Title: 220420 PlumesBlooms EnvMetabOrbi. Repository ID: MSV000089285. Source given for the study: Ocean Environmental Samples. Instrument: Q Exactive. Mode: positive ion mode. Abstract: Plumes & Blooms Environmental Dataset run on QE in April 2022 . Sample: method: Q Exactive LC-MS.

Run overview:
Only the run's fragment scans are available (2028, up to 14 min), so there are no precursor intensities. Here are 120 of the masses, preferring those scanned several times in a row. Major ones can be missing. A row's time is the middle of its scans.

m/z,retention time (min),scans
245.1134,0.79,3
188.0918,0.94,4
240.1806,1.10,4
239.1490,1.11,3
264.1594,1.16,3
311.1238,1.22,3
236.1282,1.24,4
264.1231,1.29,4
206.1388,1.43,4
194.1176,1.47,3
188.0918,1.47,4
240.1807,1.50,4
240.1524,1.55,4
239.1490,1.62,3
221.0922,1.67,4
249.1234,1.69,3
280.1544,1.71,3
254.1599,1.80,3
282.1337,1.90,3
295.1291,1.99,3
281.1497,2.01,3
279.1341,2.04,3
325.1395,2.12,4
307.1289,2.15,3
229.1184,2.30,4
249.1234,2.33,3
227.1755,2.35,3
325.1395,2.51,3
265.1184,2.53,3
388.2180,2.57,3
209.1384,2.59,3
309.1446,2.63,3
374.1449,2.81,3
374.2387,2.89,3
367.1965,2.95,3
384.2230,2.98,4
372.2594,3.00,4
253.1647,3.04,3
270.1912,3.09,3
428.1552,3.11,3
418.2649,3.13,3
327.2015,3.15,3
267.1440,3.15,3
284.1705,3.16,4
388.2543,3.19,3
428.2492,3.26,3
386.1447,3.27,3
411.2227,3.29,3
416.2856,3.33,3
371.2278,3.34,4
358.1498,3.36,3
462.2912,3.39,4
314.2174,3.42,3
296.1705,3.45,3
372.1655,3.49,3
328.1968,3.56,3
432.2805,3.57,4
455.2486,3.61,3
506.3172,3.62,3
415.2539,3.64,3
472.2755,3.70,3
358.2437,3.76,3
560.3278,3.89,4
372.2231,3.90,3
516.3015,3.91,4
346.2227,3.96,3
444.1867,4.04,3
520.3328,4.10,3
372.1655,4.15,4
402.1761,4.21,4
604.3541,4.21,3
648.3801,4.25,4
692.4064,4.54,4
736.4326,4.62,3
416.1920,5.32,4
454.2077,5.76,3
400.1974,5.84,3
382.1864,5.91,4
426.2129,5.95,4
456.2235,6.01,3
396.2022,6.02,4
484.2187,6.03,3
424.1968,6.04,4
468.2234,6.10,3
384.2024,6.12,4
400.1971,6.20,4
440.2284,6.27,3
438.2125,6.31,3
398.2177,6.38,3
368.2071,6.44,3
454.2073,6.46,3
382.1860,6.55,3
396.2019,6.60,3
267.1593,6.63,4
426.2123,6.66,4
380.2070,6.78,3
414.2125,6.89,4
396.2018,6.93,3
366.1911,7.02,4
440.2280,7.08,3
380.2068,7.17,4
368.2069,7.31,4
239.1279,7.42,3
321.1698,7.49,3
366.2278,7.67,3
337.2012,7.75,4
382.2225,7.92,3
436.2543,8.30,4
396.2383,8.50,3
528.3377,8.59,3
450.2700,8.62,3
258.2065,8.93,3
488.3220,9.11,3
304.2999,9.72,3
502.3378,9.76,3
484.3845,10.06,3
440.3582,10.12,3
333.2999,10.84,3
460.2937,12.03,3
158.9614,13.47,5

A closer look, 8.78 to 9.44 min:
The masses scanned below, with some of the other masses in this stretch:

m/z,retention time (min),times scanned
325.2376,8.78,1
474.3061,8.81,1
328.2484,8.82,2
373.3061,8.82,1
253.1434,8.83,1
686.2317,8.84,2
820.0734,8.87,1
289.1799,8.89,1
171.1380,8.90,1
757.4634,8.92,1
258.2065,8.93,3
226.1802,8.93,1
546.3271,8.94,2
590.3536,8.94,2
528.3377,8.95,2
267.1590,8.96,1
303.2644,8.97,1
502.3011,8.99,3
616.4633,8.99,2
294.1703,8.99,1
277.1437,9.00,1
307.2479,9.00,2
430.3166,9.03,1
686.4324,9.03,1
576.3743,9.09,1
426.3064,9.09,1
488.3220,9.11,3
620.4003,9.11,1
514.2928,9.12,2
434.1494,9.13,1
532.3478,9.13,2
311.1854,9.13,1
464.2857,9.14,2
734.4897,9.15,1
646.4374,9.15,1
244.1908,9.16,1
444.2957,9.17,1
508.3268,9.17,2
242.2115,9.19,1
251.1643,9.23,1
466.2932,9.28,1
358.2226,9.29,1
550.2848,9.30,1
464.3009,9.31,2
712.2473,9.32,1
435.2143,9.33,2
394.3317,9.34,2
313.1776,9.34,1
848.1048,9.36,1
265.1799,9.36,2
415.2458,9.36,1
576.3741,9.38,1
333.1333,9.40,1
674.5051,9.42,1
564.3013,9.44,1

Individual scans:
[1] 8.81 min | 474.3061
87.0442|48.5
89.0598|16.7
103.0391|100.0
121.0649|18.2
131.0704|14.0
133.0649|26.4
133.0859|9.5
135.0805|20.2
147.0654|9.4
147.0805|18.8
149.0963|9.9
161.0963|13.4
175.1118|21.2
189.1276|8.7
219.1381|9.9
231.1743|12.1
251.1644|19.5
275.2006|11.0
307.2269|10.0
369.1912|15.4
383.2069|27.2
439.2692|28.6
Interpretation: C24H44NO8+; most likely C24H40O8 as [M+NH4]+. No structure assigned. Estimated probability 0.89.
Peaks:
  m/z 87.0442 C4H7O2+
  m/z 89.0598 C4H9O2+
  m/z 103.0391 C4H7O3+
  m/z 121.0649 C8H9O+
  m/z 131.0704 C6H11O3+
  m/z 133.0649 C9H9O+
  m/z 133.0859 C6H13O3+
  m/z 135.0805 C9H11O+
  m/z 147.0654 C6H11O4+
  m/z 147.0805 C10H11O+
  m/z 149.0963 C10H13O+
  m/z 161.0963 C11H13O+
  m/z 175.1118 C12H15O+
  m/z 189.1276 C13H17O+
  m/z 219.1381 C14H19O2+
  m/z 231.1743 C16H23O+
  m/z 251.1644 C15H23O3+
  m/z 307.2269 C19H31O3+
  m/z 439.2692 C24H39O7+

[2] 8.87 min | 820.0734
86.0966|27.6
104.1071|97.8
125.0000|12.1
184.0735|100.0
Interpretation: Fragments with one fitting formula: 104.1071 C5H14NO+, 86.0966 C5H12N+. Formula: undetermined. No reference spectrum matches.

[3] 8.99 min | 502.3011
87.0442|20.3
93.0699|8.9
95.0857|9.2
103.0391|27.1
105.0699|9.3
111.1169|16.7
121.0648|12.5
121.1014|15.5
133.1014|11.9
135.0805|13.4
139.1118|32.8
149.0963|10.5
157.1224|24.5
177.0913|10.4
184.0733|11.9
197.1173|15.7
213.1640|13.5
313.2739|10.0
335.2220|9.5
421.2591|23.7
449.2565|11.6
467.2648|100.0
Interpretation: C25H44NO9+; most likely C25H40O9 as [M+NH4]+. No structure assigned. Estimated probability 0.90.
Peaks:
  m/z 87.0442 C4H7O2+
  m/z 93.0699 C7H9+
  m/z 95.0857 C7H11+
  m/z 103.0391 C4H7O3+
  m/z 105.0699 C8H9+
  m/z 111.1169 C8H15+
  m/z 121.0648 C8H9O+
  m/z 121.1014 C9H13+
  m/z 133.1014 C10H13+
  m/z 135.0805 C9H11O+
  m/z 139.1118 C9H15O+
  m/z 149.0963 C10H13O+
  m/z 157.1224 C9H17O2+
  m/z 177.0913 C11H13O2+
  m/z 197.1173 C11H17O3+
  m/z 213.1640 C16H21+
  m/z 313.2739 C19H37O3+
  m/z 335.2220 C20H31O4+
  m/z 421.2591 C24H37O6+
  m/z 467.2648 C25H39O8+

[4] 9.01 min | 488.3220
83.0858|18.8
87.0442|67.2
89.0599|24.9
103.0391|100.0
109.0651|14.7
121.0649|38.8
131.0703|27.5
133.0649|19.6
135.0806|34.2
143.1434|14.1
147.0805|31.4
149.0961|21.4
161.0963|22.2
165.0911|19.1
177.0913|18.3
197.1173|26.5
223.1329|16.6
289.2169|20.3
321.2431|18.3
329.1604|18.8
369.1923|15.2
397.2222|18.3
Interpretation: C25H46NO8+; most likely C25H42O8 as [M+NH4]+. No structure assigned. Estimated probability 0.96.
Peaks:
  m/z 83.0858 C6H11+
  m/z 87.0442 C4H7O2+
  m/z 89.0599 C4H9O2+
  m/z 103.0391 C4H7O3+
  m/z 109.0651 C7H9O+
  m/z 121.0649 C8H9O+
  m/z 131.0703 C6H11O3+
  m/z 133.0649 C9H9O+
  m/z 135.0806 C9H11O+
  m/z 143.1434 C9H19O+
  m/z 147.0805 C10H11O+
  m/z 149.0961 C10H13O+
  m/z 161.0963 C11H13O+
  m/z 165.0911 C10H13O2+
  m/z 177.0913 C11H13O2+
  m/z 197.1173 C11H17O3+
  m/z 223.1329 C13H19O3+
  m/z 321.2431 C20H33O3+
  m/z 329.1604 C16H25O7+

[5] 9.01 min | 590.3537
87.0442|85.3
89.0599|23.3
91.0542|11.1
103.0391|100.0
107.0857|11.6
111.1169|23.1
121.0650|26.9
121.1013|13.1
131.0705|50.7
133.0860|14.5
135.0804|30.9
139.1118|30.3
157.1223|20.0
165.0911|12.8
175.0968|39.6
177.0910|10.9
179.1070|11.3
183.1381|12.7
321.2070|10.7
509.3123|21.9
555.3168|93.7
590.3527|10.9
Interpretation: C29H52NO11+; most likely C29H48O11 as [M+NH4]+. No structure assigned. Estimated probability 0.97.
Peaks:
  m/z 87.0442 C4H7O2+
  m/z 89.0599 C4H9O2+
  m/z 91.0542 C7H7+
  m/z 103.0391 C4H7O3+
  m/z 107.0857 C8H11+
  m/z 111.1169 C8H15+
  m/z 121.0650 C8H9O+
  m/z 121.1013 C9H13+
  m/z 131.0705 C6H11O3+
  m/z 133.0860 C6H13O3+
  m/z 135.0804 C9H11O+
  m/z 139.1118 C9H15O+
  m/z 157.1223 C9H17O2+
  m/z 165.0911 C10H13O2+
  m/z 175.0968 C8H15O4+
  m/z 177.0910 C11H13O2+
  m/z 179.1070 C11H15O2+
  m/z 183.1381 C11H19O2+
  m/z 321.2070 C19H29O4+
  m/z 509.3123 C28H45O8+
  m/z 555.3168 C29H47O10+
  m/z 590.3527 precursor

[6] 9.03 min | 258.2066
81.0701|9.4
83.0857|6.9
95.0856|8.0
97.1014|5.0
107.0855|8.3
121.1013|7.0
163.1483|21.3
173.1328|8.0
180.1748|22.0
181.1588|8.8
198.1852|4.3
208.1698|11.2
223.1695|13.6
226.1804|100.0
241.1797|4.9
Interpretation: The ion is C14H28NO3+. Estimated probability 1.00. Class: Fatty Acyls.
Peaks:
  m/z 81.0701 C6H9+
  m/z 83.0857 C6H11+
  m/z 95.0856 C7H11+
  m/z 97.1014 C7H13+
  m/z 107.0855 C8H11+
  m/z 121.1013 C9H13+
  m/z 163.1483 C12H19+
  m/z 173.1328 C13H17+
  m/z 180.1748 C12H22N+
  m/z 181.1588 C12H21O+
  m/z 198.1852 C12H24NO+
  m/z 208.1698 C13H22NO+
  m/z 223.1695 C14H23O2+
  m/z 226.1804 C13H24NO2+
  m/z 241.1797 C14H25O3+

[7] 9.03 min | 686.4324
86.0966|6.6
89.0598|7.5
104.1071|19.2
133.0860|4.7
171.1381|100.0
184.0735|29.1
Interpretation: C32H64NO14+; most likely C32H60O14 as [M+NH4]+. No structure assigned. Estimated probability 0.88.
Possible structures for C32H60O14 [M+NH4]+ (probability):
  12% CCCCCCCC(=O)OCCOCCOCCOCCOCCOCCOCCOCCOCCOC(=O)CCCCC(=O)O
  4% CCCCC(CC)C(=O)OCCOCCOCCOCCOCCOCCOCCOCCOCCOC(=O)CCCCC(=O)O
  84% something else
Peaks:
  m/z 89.0598 C4H9O2+
  m/z 133.0860 C6H13O3+
  m/z 171.1381 C10H19O2+

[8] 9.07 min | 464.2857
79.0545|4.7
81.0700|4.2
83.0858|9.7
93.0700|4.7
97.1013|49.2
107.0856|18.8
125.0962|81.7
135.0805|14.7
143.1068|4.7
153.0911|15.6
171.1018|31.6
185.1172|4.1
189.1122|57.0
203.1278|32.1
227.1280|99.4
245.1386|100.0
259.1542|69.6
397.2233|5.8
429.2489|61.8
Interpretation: C22H42NO9+; most likely C22H38O9 as [M+NH4]+. No structure assigned. Estimated probability 1.00.
Possible structures for C22H38O9 [M+NH4]+ (probability):
  5% COC(=O)CCCCCCCC(=O)OCC(O)COC(=O)CCCCCCCC(=O)O (in silico)
  4% COC(=O)CCCCCCCC(=O)OC(CO)COC(=O)CCCCCCCC(=O)O (in silico)
  4% COC(=O)CCCCCCCC(=O)OCC(CO)OC(=O)CCCCCCCC(=O)O (in silico)
  87% something else
Peaks:
  m/z 79.0545 C6H7+
  m/z 81.0700 C6H9+
  m/z 83.0858 C6H11+
  m/z 93.0700 C7H9+
  m/z 97.1013 C7H13+
  m/z 107.0856 C8H11+
  m/z 125.0962 C8H13O+
  m/z 135.0805 C9H11O+
  m/z 143.1068 C8H15O2+
  m/z 153.0911 C9H13O2+
  m/z 171.1018 C9H15O3+
  m/z 185.1172 C10H17O3+
  m/z 189.1122 C9H17O4+
  m/z 203.1278 C10H19O4+
  m/z 227.1280 C12H19O4+
  m/z 245.1386 C12H21O5+
  m/z 259.1542 C13H23O5+
  m/z 397.2233 C21H33O7+
  m/z 429.2489 C22H37O8+

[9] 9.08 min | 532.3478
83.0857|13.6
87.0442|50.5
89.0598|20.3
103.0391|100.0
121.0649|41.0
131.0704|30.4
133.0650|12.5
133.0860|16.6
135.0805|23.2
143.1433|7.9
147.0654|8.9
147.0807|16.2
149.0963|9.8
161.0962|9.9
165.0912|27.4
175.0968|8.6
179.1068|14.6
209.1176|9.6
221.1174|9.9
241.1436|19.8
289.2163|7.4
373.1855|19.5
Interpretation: C27H50NO9+; most likely C27H46O9 as [M+NH4]+. No structure assigned. Estimated probability 0.92. Class: Benzene and substituted derivatives.
Peaks:
  m/z 83.0857 C6H11+
  m/z 87.0442 C4H7O2+
  m/z 89.0598 C4H9O2+
  m/z 103.0391 C4H7O3+
  m/z 121.0649 C8H9O+
  m/z 131.0704 C6H11O3+
  m/z 133.0650 C9H9O+
  m/z 133.0860 C6H13O3+
  m/z 135.0805 C9H11O+
  m/z 143.1433 C9H19O+
  m/z 147.0654 C6H11O4+
  m/z 147.0807 C10H11O+
  m/z 149.0963 C10H13O+
  m/z 161.0962 C11H13O+
  m/z 165.0912 C10H13O2+
  m/z 175.0968 C8H15O4+
  m/z 179.1068 C11H15O2+
  m/z 209.1176 C12H17O3+
  m/z 221.1174 C13H17O3+
  m/z 241.1436 C13H21O4+
  m/z 289.2163 C19H29O2+
  m/z 373.1855 C18H29O8+

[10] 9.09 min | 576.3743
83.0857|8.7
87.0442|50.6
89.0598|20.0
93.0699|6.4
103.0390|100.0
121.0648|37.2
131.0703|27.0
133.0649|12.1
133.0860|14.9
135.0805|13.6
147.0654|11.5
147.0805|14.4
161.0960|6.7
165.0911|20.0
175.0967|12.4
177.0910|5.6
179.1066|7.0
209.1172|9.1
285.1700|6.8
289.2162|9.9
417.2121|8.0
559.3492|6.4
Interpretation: C29H54NO10+; most likely C29H50O10 as [M+NH4]+. No structure assigned. Estimated probability 0.98.
Peaks:
  m/z 83.0857 C6H11+
  m/z 87.0442 C4H7O2+
  m/z 89.0598 C4H9O2+
  m/z 93.0699 C7H9+
  m/z 103.0390 C4H7O3+
  m/z 121.0648 C8H9O+
  m/z 131.0703 C6H11O3+
  m/z 133.0649 C9H9O+
  m/z 133.0860 C6H13O3+
  m/z 135.0805 C9H11O+
  m/z 147.0654 C6H11O4+
  m/z 147.0805 C10H11O+
  m/z 161.0960 C11H13O+
  m/z 165.0911 C10H13O2+
  m/z 175.0967 C8H15O4+
  m/z 177.0910 C11H13O2+
  m/z 179.1066 C11H15O2+
  m/z 209.1172 C12H17O3+
  m/z 285.1700 C15H25O5+
  m/z 289.2162 C19H29O2+
  m/z 417.2121 C20H33O9+
  m/z 559.3492 C29H51O10+

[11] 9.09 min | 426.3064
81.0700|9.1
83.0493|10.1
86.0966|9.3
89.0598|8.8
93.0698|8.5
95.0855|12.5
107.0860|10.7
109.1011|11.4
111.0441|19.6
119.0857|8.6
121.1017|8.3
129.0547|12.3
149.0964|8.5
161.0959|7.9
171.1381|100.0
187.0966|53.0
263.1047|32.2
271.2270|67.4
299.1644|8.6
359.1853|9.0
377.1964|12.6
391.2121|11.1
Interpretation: Fragments with one fitting formula: 171.1381 C10H19O2+, 161.0959 C11H13O+, 149.0964 C10H13O+, 129.0547 C6H9O3+, 121.1017 C9H13+, 119.0857 C9H11+, 111.0441 C6H7O2+, 109.1011 C8H13+, 107.0860 C8H11+, 95.0855 C7H11+, 93.0698 C7H9+, 89.0598 C4H9O2+, 86.0966 C5H12N+, 83.0493 C5H7O+, 81.0700 C6H9+. Ranked ion formulas (unconfirmed): C20H44NO8+, score 0.16. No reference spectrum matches.

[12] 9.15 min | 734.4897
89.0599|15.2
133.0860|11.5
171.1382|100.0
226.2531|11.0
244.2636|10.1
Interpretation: [M+NH4]+ of C34H68O15, probably CCCCCCCC(=O)OCCOCCOCCOCCOCCOCCOCCOCCOCCOCCOCCOCCOCCO. Estimated probability 0.70. Class: Fatty Acyls.
Possible structures for C34H68O15 [M+NH4]+ (probability):
  70% CCCCCCCC(=O)OCCOCCOCCOCCOCCOCCOCCOCCOCCOCCOCCOCCOCCO
  4% CCCCC(CC)C(=O)OCCOCCOCCOCCOCCOCCOCCOCCOCCOCCOCCOCCOCCO
  26% something else
Peaks:
  m/z 89.0599 C4H9O2+ (piece *CCOCCO)
  m/z 133.0860 C6H13O3+ (piece *CCOCCOCCO)
  m/z 171.1382 C10H19O2+ (piece *CCOC(=O)CCCCCCC)
  m/z 226.2531 C15H32N+
  m/z 244.2636 C15H34NO+

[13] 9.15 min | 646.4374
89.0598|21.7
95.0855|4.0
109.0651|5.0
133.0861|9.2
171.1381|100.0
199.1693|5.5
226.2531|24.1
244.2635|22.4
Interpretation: Best ion formula, uncertain: C30H64NO13+. Estimated probability 0.53.
Possible structures for C30H60O13 [M+NH4]+ (probability):
  7% CCCCC(CC)C(=O)OCCOCCOCCOCCOCCOCCOCCOCCOCCOCCOCCO
  3% CCCCCCCC(=O)OCCOCCOCCOCCOCCOCCOCCOCCOCCOCCOCCO
  90% something else
Peaks:
  m/z 89.0598 C4H9O2+
  m/z 95.0855 C7H11+
  m/z 109.0651 C7H9O+
  m/z 133.0861 C6H13O3+
  m/z 171.1381 C10H19O2+
  m/z 199.1693 C12H23O2+
  m/z 226.2531 C15H32N+
  m/z 244.2635 C15H34NO+

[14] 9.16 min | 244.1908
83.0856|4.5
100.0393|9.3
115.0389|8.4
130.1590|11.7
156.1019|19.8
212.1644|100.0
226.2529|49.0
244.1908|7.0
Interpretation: C13H26NO3+; most likely C13H25NO3 as [M+H]+. No structure assigned. Estimated probability 0.96. Class: Fatty Acyls.
Possible structures for C13H25NO3 [M+H]+ (probability):
  24% methyl 4-[bis(2-methylpropyl)amino]-4-oxobutanoate, COC(=O)CCC(=O)N(CC(C)C)CC(C)C
  15% CCCCN(CCCC)C(=O)CCC(=O)OC (in silico)
  61% something else
Peaks:
  m/z 83.0856 C6H11+
  m/z 100.0393 C4H6NO2+
  m/z 115.0389 C5H7O3+
  m/z 130.1590 C8H20N+
  m/z 156.1019 C8H14NO2+
  m/z 212.1644 C12H22NO2+
  m/z 244.1908 precursor

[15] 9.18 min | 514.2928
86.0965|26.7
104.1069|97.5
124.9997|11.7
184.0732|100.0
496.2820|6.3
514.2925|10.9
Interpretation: Lipid: LPC 18:5 (C26H44NO7P, [M+H]+). The chain is known only by its carbons and double bonds.
Peaks:
  m/z 86.0965 C5H12N+
  m/z 104.1069 C5H14NO+
  m/z 124.9997 C2H6O4P+
  m/z 184.0732 C5H15NO4P+
  m/z 496.2820 C26H43NO6P+
  m/z 514.2925 precursor

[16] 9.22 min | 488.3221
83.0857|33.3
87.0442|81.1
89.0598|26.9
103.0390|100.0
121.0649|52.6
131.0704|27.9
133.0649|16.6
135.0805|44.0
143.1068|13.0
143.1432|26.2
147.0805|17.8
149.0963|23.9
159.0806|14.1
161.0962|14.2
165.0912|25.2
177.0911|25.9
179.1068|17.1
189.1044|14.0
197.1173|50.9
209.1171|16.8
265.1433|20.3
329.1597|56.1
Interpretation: C25H46NO8+; most likely C25H42O8 as [M+NH4]+. No structure assigned. Estimated probability 0.95.
Peaks:
  m/z 83.0857 C6H11+
  m/z 87.0442 C4H7O2+
  m/z 89.0598 C4H9O2+
  m/z 103.0390 C4H7O3+
  m/z 121.0649 C8H9O+
  m/z 131.0704 C6H11O3+
  m/z 133.0649 C9H9O+
  m/z 135.0805 C9H11O+
  m/z 143.1068 C8H15O2+
  m/z 143.1432 C9H19O+
  m/z 147.0805 C10H11O+
  m/z 149.0963 C10H13O+
  m/z 159.0806 C11H11O+
  m/z 161.0962 C11H13O+
  m/z 165.0912 C10H13O2+
  m/z 177.0911 C11H13O2+
  m/z 179.1068 C11H15O2+
  m/z 197.1173 C11H17O3+
  m/z 209.1171 C12H17O3+
  m/z 265.1433 C15H21O4+
  m/z 329.1597 C16H25O7+

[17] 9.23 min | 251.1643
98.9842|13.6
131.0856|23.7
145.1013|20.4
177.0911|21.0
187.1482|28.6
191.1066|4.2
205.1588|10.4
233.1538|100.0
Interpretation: C15H23O3+; most likely C15H22O3 as [M+H]+. No structure assigned. Estimated probability 0.88.
Peaks:
  m/z 131.0856 C10H11+
  m/z 145.1013 C11H13+
  m/z 177.0911 C11H13O2+
  m/z 187.1482 C14H19+
  m/z 191.1066 C12H15O2+
  m/z 205.1588 C14H21O+
  m/z 233.1538 C15H21O2+

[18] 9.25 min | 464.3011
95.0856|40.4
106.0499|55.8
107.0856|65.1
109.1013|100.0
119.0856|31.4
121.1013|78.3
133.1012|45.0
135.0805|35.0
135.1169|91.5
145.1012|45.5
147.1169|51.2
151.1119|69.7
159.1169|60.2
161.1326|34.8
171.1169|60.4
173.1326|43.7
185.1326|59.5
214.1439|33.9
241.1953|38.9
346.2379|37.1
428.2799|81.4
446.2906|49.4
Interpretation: The ion is C26H42NO6+. Estimated probability 1.00.
Peaks:
  m/z 95.0856 C7H11+
  m/z 106.0499 C3H8NO3+
  m/z 107.0856 C8H11+
  m/z 109.1013 C8H13+
  m/z 119.0856 C9H11+
  m/z 121.1013 C9H13+
  m/z 133.1012 C10H13+
  m/z 135.0805 C9H11O+
  m/z 135.1169 C10H15+
  m/z 145.1012 C11H13+
  m/z 147.1169 C11H15+
  m/z 151.1119 C10H15O+
  m/z 159.1169 C12H15+
  m/z 161.1326 C12H17+
  m/z 171.1169 C13H15+
  m/z 173.1326 C13H17+
  m/z 185.1326 C14H17+
  m/z 214.1439 C11H20NO3+
  m/z 241.1953 C18H25+
  m/z 346.2379 C21H32NO3+
  m/z 428.2799 C26H38NO4+
  m/z 446.2906 C26H40NO5+

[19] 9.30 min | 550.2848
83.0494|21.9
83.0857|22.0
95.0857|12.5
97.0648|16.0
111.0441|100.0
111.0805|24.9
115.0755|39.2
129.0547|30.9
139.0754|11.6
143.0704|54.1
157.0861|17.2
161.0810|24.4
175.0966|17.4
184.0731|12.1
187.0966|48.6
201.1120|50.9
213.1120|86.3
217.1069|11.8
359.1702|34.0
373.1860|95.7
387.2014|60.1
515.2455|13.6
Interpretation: Best ion formula, uncertain: C25H44NO12+.
Peaks:
  m/z 83.0494 C5H7O+
  m/z 83.0857 C6H11+
  m/z 95.0857 C7H11+
  m/z 97.0648 C6H9O+
  m/z 111.0441 C6H7O2+
  m/z 111.0805 C7H11O+
  m/z 115.0755 C6H11O2+
  m/z 129.0547 C6H9O3+
  m/z 139.0754 C8H11O2+
  m/z 143.0704 C7H11O3+
  m/z 157.0861 C8H13O3+
  m/z 161.0810 C7H13O4+
  m/z 175.0966 C8H15O4+
  m/z 187.0966 C9H15O4+
  m/z 201.1120 C10H17O4+
  m/z 213.1120 C11H17O4+
  m/z 217.1069 C10H17O5+
  m/z 359.1702 C17H27O8+
  m/z 373.1860 C18H29O8+
  m/z 387.2014 C19H31O8+

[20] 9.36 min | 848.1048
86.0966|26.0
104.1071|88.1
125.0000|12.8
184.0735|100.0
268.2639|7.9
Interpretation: Fragments with one fitting formula: 104.1071 C5H14NO+, 86.0966 C5H12N+. Formula: undetermined. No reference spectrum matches.

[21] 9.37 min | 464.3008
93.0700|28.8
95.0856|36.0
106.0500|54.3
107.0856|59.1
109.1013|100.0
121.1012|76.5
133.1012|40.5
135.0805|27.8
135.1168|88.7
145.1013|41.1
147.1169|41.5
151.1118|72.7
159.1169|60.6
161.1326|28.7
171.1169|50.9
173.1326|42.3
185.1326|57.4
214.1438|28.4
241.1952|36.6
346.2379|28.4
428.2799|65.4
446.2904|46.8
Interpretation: The ion is C26H42NO6+. Estimated probability 1.00.
Peaks:
  m/z 93.0700 C7H9+
  m/z 95.0856 C7H11+
  m/z 106.0500 C3H8NO3+
  m/z 107.0856 C8H11+
  m/z 109.1013 C8H13+
  m/z 121.1012 C9H13+
  m/z 133.1012 C10H13+
  m/z 135.0805 C9H11O+
  m/z 135.1168 C10H15+
  m/z 145.1013 C11H13+
  m/z 147.1169 C11H15+
  m/z 151.1118 C10H15O+
  m/z 159.1169 C12H15+
  m/z 161.1326 C12H17+
  m/z 171.1169 C13H15+
  m/z 173.1326 C13H17+
  m/z 185.1326 C14H17+
  m/z 214.1438 C11H20NO3+
  m/z 241.1952 C18H25+
  m/z 346.2379 C21H32NO3+
  m/z 428.2799 C26H38NO4+
  m/z 446.2904 C26H40NO5+

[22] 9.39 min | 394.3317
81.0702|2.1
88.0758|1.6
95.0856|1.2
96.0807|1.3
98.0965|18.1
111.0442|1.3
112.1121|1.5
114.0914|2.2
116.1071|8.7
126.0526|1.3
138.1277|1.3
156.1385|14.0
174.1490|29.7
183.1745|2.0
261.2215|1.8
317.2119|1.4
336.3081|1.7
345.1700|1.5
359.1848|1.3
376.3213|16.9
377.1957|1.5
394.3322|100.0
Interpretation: C24H44NO3+; most likely C24H43NO3 as [M+H]+. No structure assigned. Estimated probability 0.89.
Peaks:
  m/z 81.0702 C6H9+
  m/z 88.0758 C4H10NO+
  m/z 95.0856 C7H11+
  m/z 96.0807 C6H10N+
  m/z 98.0965 C6H12N+
  m/z 111.0442 C6H7O2+
  m/z 112.1121 C7H14N+
  m/z 114.0914 C6H12NO+
  m/z 116.1071 C6H14NO+
  m/z 138.1277 C9H16N+
  m/z 156.1385 C9H18NO+
  m/z 174.1490 C9H20NO2+
  m/z 183.1745 C12H23O+
  m/z 261.2215 C18H29O+
  m/z 376.3213 C24H42NO2+
  m/z 394.3322 precursor

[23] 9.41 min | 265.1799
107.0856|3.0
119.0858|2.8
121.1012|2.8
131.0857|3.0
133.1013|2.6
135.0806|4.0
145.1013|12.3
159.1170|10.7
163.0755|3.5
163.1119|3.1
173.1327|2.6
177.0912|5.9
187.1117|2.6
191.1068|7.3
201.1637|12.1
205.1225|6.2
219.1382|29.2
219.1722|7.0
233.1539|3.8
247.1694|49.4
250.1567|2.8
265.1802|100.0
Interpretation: C16H25O3+; most likely C16H24O3 as [M+H]+. No structure assigned. Estimated probability 0.87.
Peaks:
  m/z 107.0856 C8H11+
  m/z 119.0858 C9H11+
  m/z 121.1012 C9H13+
  m/z 131.0857 C10H11+
  m/z 133.1013 C10H13+
  m/z 135.0806 C9H11O+
  m/z 145.1013 C11H13+
  m/z 159.1170 C12H15+
  m/z 163.0755 C10H11O2+
  m/z 163.1119 C11H15O+
  m/z 173.1327 C13H17+
  m/z 177.0912 C11H13O2+
  m/z 187.1117 C13H15O+
  m/z 191.1068 C12H15O2+
  m/z 201.1637 C15H21+
  m/z 205.1225 C13H17O2+
  m/z 219.1382 C14H19O2+
  m/z 233.1539 C15H21O2+
  m/z 247.1694 C16H23O2+
  m/z 265.1802 precursor

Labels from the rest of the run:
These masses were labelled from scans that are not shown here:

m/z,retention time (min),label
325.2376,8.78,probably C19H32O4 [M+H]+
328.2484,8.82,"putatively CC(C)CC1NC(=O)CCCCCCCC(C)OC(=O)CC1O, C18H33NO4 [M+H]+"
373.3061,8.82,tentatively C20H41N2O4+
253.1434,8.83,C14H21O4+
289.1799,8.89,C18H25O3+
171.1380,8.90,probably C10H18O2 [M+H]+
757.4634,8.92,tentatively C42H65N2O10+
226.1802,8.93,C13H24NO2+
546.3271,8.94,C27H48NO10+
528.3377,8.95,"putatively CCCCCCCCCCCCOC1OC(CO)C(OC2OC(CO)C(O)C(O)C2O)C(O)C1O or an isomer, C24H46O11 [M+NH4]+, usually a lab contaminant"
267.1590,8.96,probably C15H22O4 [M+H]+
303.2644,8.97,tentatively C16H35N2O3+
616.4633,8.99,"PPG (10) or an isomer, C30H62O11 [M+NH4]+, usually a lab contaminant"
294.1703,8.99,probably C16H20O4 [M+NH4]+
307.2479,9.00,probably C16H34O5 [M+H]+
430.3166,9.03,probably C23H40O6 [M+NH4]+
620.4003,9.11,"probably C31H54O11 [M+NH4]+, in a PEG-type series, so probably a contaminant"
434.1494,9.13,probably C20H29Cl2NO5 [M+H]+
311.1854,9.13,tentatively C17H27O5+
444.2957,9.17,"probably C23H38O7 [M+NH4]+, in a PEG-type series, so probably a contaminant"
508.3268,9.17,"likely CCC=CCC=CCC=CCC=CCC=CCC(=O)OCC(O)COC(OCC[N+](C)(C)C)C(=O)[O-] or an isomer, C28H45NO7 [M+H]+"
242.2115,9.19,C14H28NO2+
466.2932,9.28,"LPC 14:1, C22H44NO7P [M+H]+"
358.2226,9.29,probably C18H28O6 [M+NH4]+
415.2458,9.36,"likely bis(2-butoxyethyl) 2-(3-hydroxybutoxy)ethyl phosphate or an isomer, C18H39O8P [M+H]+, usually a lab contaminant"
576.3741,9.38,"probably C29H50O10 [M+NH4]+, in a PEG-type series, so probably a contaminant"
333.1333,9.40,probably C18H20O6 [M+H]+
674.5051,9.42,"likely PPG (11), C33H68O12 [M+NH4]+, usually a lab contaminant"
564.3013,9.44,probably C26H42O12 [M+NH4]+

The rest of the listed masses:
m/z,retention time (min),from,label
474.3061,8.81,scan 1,"probably C24H40O8 [M+NH4]+, in a PEG-type series, so probably a contaminant"
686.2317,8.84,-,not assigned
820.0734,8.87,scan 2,not assigned
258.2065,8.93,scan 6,C14H28NO3+
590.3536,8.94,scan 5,probably C29H48O11 [M+NH4]+
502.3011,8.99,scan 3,probably C25H40O9 [M+NH4]+
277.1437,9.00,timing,probably [M+H]+ of the molecule that gives 294.1703 (C16H20O4)
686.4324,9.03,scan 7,probably C32H60O14 [M+NH4]+
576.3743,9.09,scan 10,"probably C29H50O10 [M+NH4]+, in a PEG-type series, so probably a contaminant"
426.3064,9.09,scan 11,not assigned
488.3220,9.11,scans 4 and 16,"probably C25H42O8 [M+NH4]+, in a PEG-type series, so probably a contaminant"
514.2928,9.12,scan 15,"LPC 18:5, C26H44NO7P [M+H]+"
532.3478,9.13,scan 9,"probably C27H46O9 [M+NH4]+, in a PEG-type series, so probably a contaminant"
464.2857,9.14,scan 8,probably C22H38O9 [M+NH4]+
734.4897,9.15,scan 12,"likely CCCCCCCC(=O)OCCOCCOCCOCCOCCOCCOCCOCCOCCOCCOCCOCCOCCO, C34H68O15 [M+NH4]+, usually a lab contaminant"
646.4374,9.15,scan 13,tentatively C30H64NO13+
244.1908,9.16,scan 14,probably C13H25NO3 [M+H]+
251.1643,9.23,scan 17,probably C15H22O3 [M+H]+
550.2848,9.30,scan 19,tentatively C25H44NO12+
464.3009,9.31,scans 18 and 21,C26H42NO6+
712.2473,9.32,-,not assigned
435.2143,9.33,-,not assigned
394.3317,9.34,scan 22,probably C24H43NO3 [M+H]+
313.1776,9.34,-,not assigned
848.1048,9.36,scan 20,not assigned
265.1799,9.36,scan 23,probably C16H24O3 [M+H]+

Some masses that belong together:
- At 8.99 min, 2 masses probably come from one molecule, C16H20O4: 294.1703 [M+NH4]+ and 277.1437 [M+H]+.